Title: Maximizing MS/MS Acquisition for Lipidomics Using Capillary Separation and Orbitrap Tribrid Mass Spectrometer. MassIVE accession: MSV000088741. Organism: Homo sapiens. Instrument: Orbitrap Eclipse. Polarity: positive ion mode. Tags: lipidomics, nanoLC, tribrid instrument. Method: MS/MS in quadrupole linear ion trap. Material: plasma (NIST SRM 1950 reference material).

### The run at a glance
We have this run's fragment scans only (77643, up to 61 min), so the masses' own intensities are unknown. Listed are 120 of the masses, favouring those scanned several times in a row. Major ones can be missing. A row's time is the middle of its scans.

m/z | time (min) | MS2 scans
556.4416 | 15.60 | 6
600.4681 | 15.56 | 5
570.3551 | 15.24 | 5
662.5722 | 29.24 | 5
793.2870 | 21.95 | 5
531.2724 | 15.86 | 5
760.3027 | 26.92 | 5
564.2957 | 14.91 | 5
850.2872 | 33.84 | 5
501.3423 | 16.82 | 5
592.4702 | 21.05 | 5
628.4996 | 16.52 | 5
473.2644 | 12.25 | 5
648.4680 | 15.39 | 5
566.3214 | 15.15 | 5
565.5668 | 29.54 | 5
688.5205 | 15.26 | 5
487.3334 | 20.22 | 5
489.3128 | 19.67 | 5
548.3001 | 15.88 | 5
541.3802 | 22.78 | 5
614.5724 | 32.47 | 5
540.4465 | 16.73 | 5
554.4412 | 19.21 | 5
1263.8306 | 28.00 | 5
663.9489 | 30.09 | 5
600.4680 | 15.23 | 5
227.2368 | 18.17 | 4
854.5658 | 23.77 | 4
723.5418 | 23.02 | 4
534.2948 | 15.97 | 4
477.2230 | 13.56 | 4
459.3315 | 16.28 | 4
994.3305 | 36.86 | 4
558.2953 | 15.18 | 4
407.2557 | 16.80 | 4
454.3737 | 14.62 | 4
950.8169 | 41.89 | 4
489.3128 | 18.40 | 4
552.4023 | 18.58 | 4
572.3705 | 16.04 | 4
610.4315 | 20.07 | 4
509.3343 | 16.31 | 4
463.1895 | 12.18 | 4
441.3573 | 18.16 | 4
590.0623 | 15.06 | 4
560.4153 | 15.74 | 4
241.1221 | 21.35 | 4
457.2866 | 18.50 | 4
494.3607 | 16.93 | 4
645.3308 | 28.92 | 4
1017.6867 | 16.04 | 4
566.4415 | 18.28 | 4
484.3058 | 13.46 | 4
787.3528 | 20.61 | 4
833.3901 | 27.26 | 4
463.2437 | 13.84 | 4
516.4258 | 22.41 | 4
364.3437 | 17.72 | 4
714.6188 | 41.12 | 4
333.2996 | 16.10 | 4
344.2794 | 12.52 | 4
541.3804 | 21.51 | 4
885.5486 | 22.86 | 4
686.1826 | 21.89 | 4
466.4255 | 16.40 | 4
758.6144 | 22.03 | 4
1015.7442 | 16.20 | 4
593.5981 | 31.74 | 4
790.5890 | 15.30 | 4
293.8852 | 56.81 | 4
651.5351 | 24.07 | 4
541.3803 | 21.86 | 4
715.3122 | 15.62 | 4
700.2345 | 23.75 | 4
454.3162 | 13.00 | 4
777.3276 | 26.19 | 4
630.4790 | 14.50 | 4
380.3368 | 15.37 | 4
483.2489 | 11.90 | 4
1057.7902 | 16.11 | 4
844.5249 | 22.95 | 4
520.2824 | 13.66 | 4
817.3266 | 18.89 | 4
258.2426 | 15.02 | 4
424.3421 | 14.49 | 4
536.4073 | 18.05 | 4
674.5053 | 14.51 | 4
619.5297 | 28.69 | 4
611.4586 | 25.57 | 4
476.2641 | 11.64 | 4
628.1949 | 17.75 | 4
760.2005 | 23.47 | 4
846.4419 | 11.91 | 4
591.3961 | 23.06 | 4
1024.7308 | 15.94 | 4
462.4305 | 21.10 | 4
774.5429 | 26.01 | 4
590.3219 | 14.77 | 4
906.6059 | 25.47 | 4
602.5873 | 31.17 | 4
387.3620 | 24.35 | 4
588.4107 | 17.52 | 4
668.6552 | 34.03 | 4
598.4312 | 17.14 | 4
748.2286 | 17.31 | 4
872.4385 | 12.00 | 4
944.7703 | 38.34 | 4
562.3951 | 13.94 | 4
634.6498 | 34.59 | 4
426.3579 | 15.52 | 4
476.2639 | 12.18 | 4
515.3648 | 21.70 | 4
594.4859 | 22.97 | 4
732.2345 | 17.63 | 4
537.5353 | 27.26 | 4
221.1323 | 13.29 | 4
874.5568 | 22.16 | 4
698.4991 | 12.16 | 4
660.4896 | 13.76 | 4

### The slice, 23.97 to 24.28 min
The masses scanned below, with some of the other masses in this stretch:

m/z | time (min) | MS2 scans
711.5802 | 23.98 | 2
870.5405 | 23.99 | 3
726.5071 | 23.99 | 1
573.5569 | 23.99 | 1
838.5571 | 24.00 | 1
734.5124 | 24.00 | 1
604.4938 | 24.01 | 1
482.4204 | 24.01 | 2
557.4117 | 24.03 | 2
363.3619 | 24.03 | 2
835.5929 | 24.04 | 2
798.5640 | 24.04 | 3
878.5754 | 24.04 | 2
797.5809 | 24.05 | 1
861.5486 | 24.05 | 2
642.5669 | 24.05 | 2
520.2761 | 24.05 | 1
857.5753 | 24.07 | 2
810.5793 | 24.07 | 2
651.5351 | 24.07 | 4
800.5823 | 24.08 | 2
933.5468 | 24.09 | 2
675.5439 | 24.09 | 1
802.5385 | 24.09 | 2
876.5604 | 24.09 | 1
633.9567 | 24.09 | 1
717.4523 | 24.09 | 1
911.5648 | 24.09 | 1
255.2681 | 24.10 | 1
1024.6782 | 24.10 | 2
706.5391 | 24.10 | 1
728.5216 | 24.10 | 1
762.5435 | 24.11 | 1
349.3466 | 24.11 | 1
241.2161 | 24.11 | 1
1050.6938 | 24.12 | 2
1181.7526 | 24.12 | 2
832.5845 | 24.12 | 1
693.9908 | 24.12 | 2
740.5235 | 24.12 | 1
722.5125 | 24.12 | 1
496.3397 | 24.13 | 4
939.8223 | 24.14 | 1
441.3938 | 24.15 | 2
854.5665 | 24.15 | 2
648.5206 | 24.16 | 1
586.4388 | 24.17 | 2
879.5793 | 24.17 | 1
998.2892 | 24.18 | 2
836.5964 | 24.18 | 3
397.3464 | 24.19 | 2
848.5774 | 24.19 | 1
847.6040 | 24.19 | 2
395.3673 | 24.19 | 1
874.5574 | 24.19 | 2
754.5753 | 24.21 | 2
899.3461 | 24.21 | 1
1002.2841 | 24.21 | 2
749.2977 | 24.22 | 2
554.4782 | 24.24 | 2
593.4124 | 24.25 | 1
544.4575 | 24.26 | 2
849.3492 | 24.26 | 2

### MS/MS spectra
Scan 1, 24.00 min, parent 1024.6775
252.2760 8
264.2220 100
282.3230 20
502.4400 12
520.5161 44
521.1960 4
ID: Best ion formula, uncertain: C52H98NO18+. Some main peaks are unassigned, so the spectrum may be mixed.

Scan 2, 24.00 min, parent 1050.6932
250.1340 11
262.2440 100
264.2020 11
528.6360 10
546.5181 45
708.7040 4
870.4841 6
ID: Best ion formula, uncertain: C54H100NO18+. Some main peaks are unassigned, so the spectrum may be mixed.

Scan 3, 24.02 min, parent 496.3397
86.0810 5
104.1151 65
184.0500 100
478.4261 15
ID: Best ion formula, uncertain: C24H51NO7P+. This scan alone may not settle the call.

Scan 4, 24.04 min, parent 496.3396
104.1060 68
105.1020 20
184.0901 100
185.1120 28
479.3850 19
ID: Best ion formula, uncertain: C24H51NO7P+.

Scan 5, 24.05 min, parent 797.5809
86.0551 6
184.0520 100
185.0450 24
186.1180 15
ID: A weak lead: PC 36:5, C44H78NO8P, [M+NH4]+.

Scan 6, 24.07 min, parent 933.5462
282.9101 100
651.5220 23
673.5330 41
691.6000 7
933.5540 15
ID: A weak lead: PI 40:6, C49H83O13P, [M+Na]+. This scan alone may not settle the call.

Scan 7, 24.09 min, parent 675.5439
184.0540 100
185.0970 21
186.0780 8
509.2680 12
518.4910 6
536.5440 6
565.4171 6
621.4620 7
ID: Ion formula C37H76N2O6P+; adduct and structure open. This scan alone may not settle the call. Some main peaks are unassigned, so the spectrum may be mixed.

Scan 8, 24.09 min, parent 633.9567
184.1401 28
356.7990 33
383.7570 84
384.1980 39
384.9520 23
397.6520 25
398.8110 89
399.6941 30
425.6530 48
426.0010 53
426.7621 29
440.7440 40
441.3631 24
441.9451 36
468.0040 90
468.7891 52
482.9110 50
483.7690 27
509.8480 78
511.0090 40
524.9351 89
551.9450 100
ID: Likely inorganic or metal-containing ion.

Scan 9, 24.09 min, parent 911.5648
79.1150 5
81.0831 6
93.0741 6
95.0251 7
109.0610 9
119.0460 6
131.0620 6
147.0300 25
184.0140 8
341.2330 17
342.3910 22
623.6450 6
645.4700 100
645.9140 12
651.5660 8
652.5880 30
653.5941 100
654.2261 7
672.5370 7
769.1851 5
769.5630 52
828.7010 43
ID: Elutes with scan 6, and together they fit one molecule, C49H83O13P, as [M+Na]+ there and [M+H]+ here. So this ion is probably C49H84O13P+.

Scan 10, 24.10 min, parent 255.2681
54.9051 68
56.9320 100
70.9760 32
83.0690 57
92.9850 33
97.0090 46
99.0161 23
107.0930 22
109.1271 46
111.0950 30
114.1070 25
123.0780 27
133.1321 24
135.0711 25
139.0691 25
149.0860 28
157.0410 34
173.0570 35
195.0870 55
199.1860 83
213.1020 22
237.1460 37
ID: No annotation.

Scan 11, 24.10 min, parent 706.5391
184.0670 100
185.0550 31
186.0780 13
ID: Ion formula C38H77NO8P+; adduct and structure open. This scan alone may not settle the call. Some main peaks are unassigned, so the spectrum may be mixed.

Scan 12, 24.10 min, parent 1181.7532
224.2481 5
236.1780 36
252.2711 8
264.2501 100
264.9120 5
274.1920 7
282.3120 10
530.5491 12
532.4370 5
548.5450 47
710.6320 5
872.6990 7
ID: Best ion formula, uncertain: C59H109N2O21+. Some main peaks are unassigned, so the spectrum may be mixed.

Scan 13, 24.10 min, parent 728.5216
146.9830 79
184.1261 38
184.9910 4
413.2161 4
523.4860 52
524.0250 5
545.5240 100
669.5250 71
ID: Ion C38H76NNaO8P+, likely [M+Na]+ of C38H76NO8P; structure open. Likely class: Glycerophospholipids. This scan alone may not settle the call.
Peaks: m/z 146.9830 C4H4O4P+; m/z 523.4860 C37H63O+; m/z 545.5240 C35H70NaO2+

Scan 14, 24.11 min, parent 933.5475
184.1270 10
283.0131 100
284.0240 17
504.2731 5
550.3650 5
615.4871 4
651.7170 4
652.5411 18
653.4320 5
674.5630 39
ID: Probably PI 40:6, C49H83O13P, as [M+Na]+.
Peaks: m/z 283.0131 C13H9NaO4P+; m/z 652.5411 C43H72O4+•; m/z 653.4320 C40H62O5P+; m/z 674.5630 C46H74O3+•

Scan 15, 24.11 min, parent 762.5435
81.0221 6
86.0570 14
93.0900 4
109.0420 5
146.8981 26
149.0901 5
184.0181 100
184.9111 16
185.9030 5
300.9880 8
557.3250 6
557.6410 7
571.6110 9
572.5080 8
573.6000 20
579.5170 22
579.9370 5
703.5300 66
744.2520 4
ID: Best ion formula, uncertain: C42H78NNaO7P+. This ion alone may not settle the call.

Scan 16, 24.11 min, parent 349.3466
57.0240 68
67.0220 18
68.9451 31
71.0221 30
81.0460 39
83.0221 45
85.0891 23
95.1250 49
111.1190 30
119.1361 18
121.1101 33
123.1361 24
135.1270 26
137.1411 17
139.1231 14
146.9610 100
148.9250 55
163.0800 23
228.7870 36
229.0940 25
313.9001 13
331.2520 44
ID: Unknown.

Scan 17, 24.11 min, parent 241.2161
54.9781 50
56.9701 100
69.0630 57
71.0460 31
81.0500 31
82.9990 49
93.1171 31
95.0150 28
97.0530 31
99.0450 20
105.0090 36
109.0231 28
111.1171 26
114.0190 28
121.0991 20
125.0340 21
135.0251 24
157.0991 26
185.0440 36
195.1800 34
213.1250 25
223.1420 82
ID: Best ion formula, uncertain: C15H29O2+. Some main peaks are unassigned, so the spectrum may be mixed.

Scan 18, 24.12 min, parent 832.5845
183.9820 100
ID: Best ion formula, uncertain: C48H83NO8P+. This ion alone may not settle the call. Some main peaks are unassigned, so the spectrum may be mixed.

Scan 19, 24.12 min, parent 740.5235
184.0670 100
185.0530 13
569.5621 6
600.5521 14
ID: Best ion formula, uncertain: C41H75NO8P+. Some main peaks are unassigned, so the spectrum may be mixed.

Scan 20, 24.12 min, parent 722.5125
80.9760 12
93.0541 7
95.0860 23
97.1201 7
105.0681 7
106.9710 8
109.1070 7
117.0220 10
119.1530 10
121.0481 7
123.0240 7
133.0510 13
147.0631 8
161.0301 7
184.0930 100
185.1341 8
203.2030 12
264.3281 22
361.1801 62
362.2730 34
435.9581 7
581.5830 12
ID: Best ion formula, uncertain: C41H73NO7P+. This ion alone may not settle the call.

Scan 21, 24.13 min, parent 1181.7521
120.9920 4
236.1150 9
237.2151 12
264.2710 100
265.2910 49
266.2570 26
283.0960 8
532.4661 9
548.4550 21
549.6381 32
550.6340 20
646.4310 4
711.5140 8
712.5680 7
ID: Ion C59H109N2O21+, likely [M+H]+ of C59H108N2O21; structure open.

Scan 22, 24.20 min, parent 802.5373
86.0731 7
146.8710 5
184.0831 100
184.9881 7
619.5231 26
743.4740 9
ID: Comes out with scan 5, and together they fit one molecule, C44H78NO8P, as [M+NH4]+ there and [M+Na]+ here. The ion is then C44H78NNaO8P+.

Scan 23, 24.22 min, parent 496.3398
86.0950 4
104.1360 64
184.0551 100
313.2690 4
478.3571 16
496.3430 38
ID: Ion formula C24H51NO7P+; adduct and structure open. This scan alone may not settle the call. Some main peaks are unassigned, so the spectrum may be mixed.

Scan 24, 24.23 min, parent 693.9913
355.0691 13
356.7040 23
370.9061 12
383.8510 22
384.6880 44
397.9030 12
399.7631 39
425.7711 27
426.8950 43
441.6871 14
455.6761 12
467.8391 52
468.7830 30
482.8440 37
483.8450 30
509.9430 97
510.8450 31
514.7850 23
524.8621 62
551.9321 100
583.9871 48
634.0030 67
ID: Likely inorganic or metal-containing ion.

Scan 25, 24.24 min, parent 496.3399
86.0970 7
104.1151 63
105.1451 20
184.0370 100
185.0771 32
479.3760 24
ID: Ion formula C24H51NO7P+; adduct and structure open. This scan alone may not settle the call.

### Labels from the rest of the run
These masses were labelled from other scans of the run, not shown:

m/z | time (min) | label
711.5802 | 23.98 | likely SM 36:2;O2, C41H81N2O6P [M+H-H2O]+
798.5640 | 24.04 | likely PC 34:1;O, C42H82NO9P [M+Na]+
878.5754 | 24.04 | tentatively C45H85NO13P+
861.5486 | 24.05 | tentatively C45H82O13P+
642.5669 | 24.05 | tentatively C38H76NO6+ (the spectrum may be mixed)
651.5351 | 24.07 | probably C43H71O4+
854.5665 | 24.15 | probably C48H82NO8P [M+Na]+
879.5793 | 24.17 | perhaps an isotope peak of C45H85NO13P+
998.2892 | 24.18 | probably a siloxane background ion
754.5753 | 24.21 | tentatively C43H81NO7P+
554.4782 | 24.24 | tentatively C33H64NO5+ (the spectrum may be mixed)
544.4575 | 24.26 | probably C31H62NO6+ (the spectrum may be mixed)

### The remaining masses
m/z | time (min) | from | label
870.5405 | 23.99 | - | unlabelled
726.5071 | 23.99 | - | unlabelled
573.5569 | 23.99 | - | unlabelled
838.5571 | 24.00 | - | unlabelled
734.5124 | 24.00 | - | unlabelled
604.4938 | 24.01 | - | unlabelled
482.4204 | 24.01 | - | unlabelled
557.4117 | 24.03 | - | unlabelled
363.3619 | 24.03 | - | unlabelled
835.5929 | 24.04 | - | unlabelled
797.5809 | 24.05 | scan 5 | tentatively PC 36:5, C44H78NO8P [M+NH4]+
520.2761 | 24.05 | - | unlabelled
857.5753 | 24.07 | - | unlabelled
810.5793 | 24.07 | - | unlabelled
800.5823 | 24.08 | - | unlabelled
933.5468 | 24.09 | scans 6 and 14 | likely PI 40:6, C49H83O13P [M+Na]+
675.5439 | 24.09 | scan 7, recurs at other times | probably C37H76N2O6P+ (the spectrum may be mixed) (perhaps background, or a peak's tail)
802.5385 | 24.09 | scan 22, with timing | probably [M+Na]+ of the molecule that gives 797.5809 (tentatively PC 36:5)
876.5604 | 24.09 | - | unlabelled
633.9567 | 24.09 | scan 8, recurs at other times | probably an inorganic or metal-containing ion (perhaps background, or a peak's tail)
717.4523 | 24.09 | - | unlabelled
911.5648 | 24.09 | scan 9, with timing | probably [M+H]+ of the molecule that gives 933.5468 (likely PI 40:6)
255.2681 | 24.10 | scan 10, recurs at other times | unlabelled (perhaps background, or a peak's tail)
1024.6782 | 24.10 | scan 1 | tentatively C52H98NO18+ (the spectrum may be mixed)
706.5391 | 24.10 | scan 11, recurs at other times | probably C38H77NO8P+ (the spectrum may be mixed) (perhaps background, or a peak's tail)
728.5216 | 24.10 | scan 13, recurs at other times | probably C38H76NO8P [M+Na]+ (perhaps background, or a peak's tail)
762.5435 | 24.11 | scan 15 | tentatively C42H78NNaO7P+
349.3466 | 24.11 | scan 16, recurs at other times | unlabelled (perhaps background, or a peak's tail)
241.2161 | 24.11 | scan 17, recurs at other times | tentatively C15H29O2+ (the spectrum may be mixed) (perhaps background, or a peak's tail)
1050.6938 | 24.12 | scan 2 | tentatively C54H100NO18+ (the spectrum may be mixed)
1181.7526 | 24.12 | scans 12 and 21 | probably C59H108N2O21 [M+H]+
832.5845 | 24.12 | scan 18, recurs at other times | tentatively C48H83NO8P+ (the spectrum may be mixed) (perhaps background, or a peak's tail)
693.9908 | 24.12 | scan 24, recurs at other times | probably an inorganic or metal-containing ion (perhaps background, or a peak's tail)
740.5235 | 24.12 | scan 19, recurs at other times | tentatively C41H75NO8P+ (the spectrum may be mixed) (perhaps background, or a peak's tail)
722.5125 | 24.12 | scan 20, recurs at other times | tentatively C41H73NO7P+ (perhaps background, or a peak's tail)
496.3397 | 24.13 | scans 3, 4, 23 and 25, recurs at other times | tentatively C24H51NO7P+ (perhaps background, or a peak's tail)
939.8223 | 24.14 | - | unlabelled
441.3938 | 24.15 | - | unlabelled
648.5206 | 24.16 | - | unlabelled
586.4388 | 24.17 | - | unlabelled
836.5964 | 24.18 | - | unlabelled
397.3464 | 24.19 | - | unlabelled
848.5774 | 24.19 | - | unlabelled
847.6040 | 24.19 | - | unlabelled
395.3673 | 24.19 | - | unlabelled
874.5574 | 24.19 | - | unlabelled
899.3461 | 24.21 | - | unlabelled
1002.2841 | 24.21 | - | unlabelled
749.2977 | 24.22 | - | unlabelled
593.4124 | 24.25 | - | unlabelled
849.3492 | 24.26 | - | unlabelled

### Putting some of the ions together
- At 24.05 min, 2 masses probably come from one molecule, tentatively PC 36:5 (C44H78NO8P): 797.5809 [M+NH4]+ and 802.5385 [M+Na]+.
- At 24.09 min, 2 masses probably come from one molecule, likely PI 40:6 (C49H83O13P): 933.5468 [M+Na]+ and 911.5648 [M+H]+.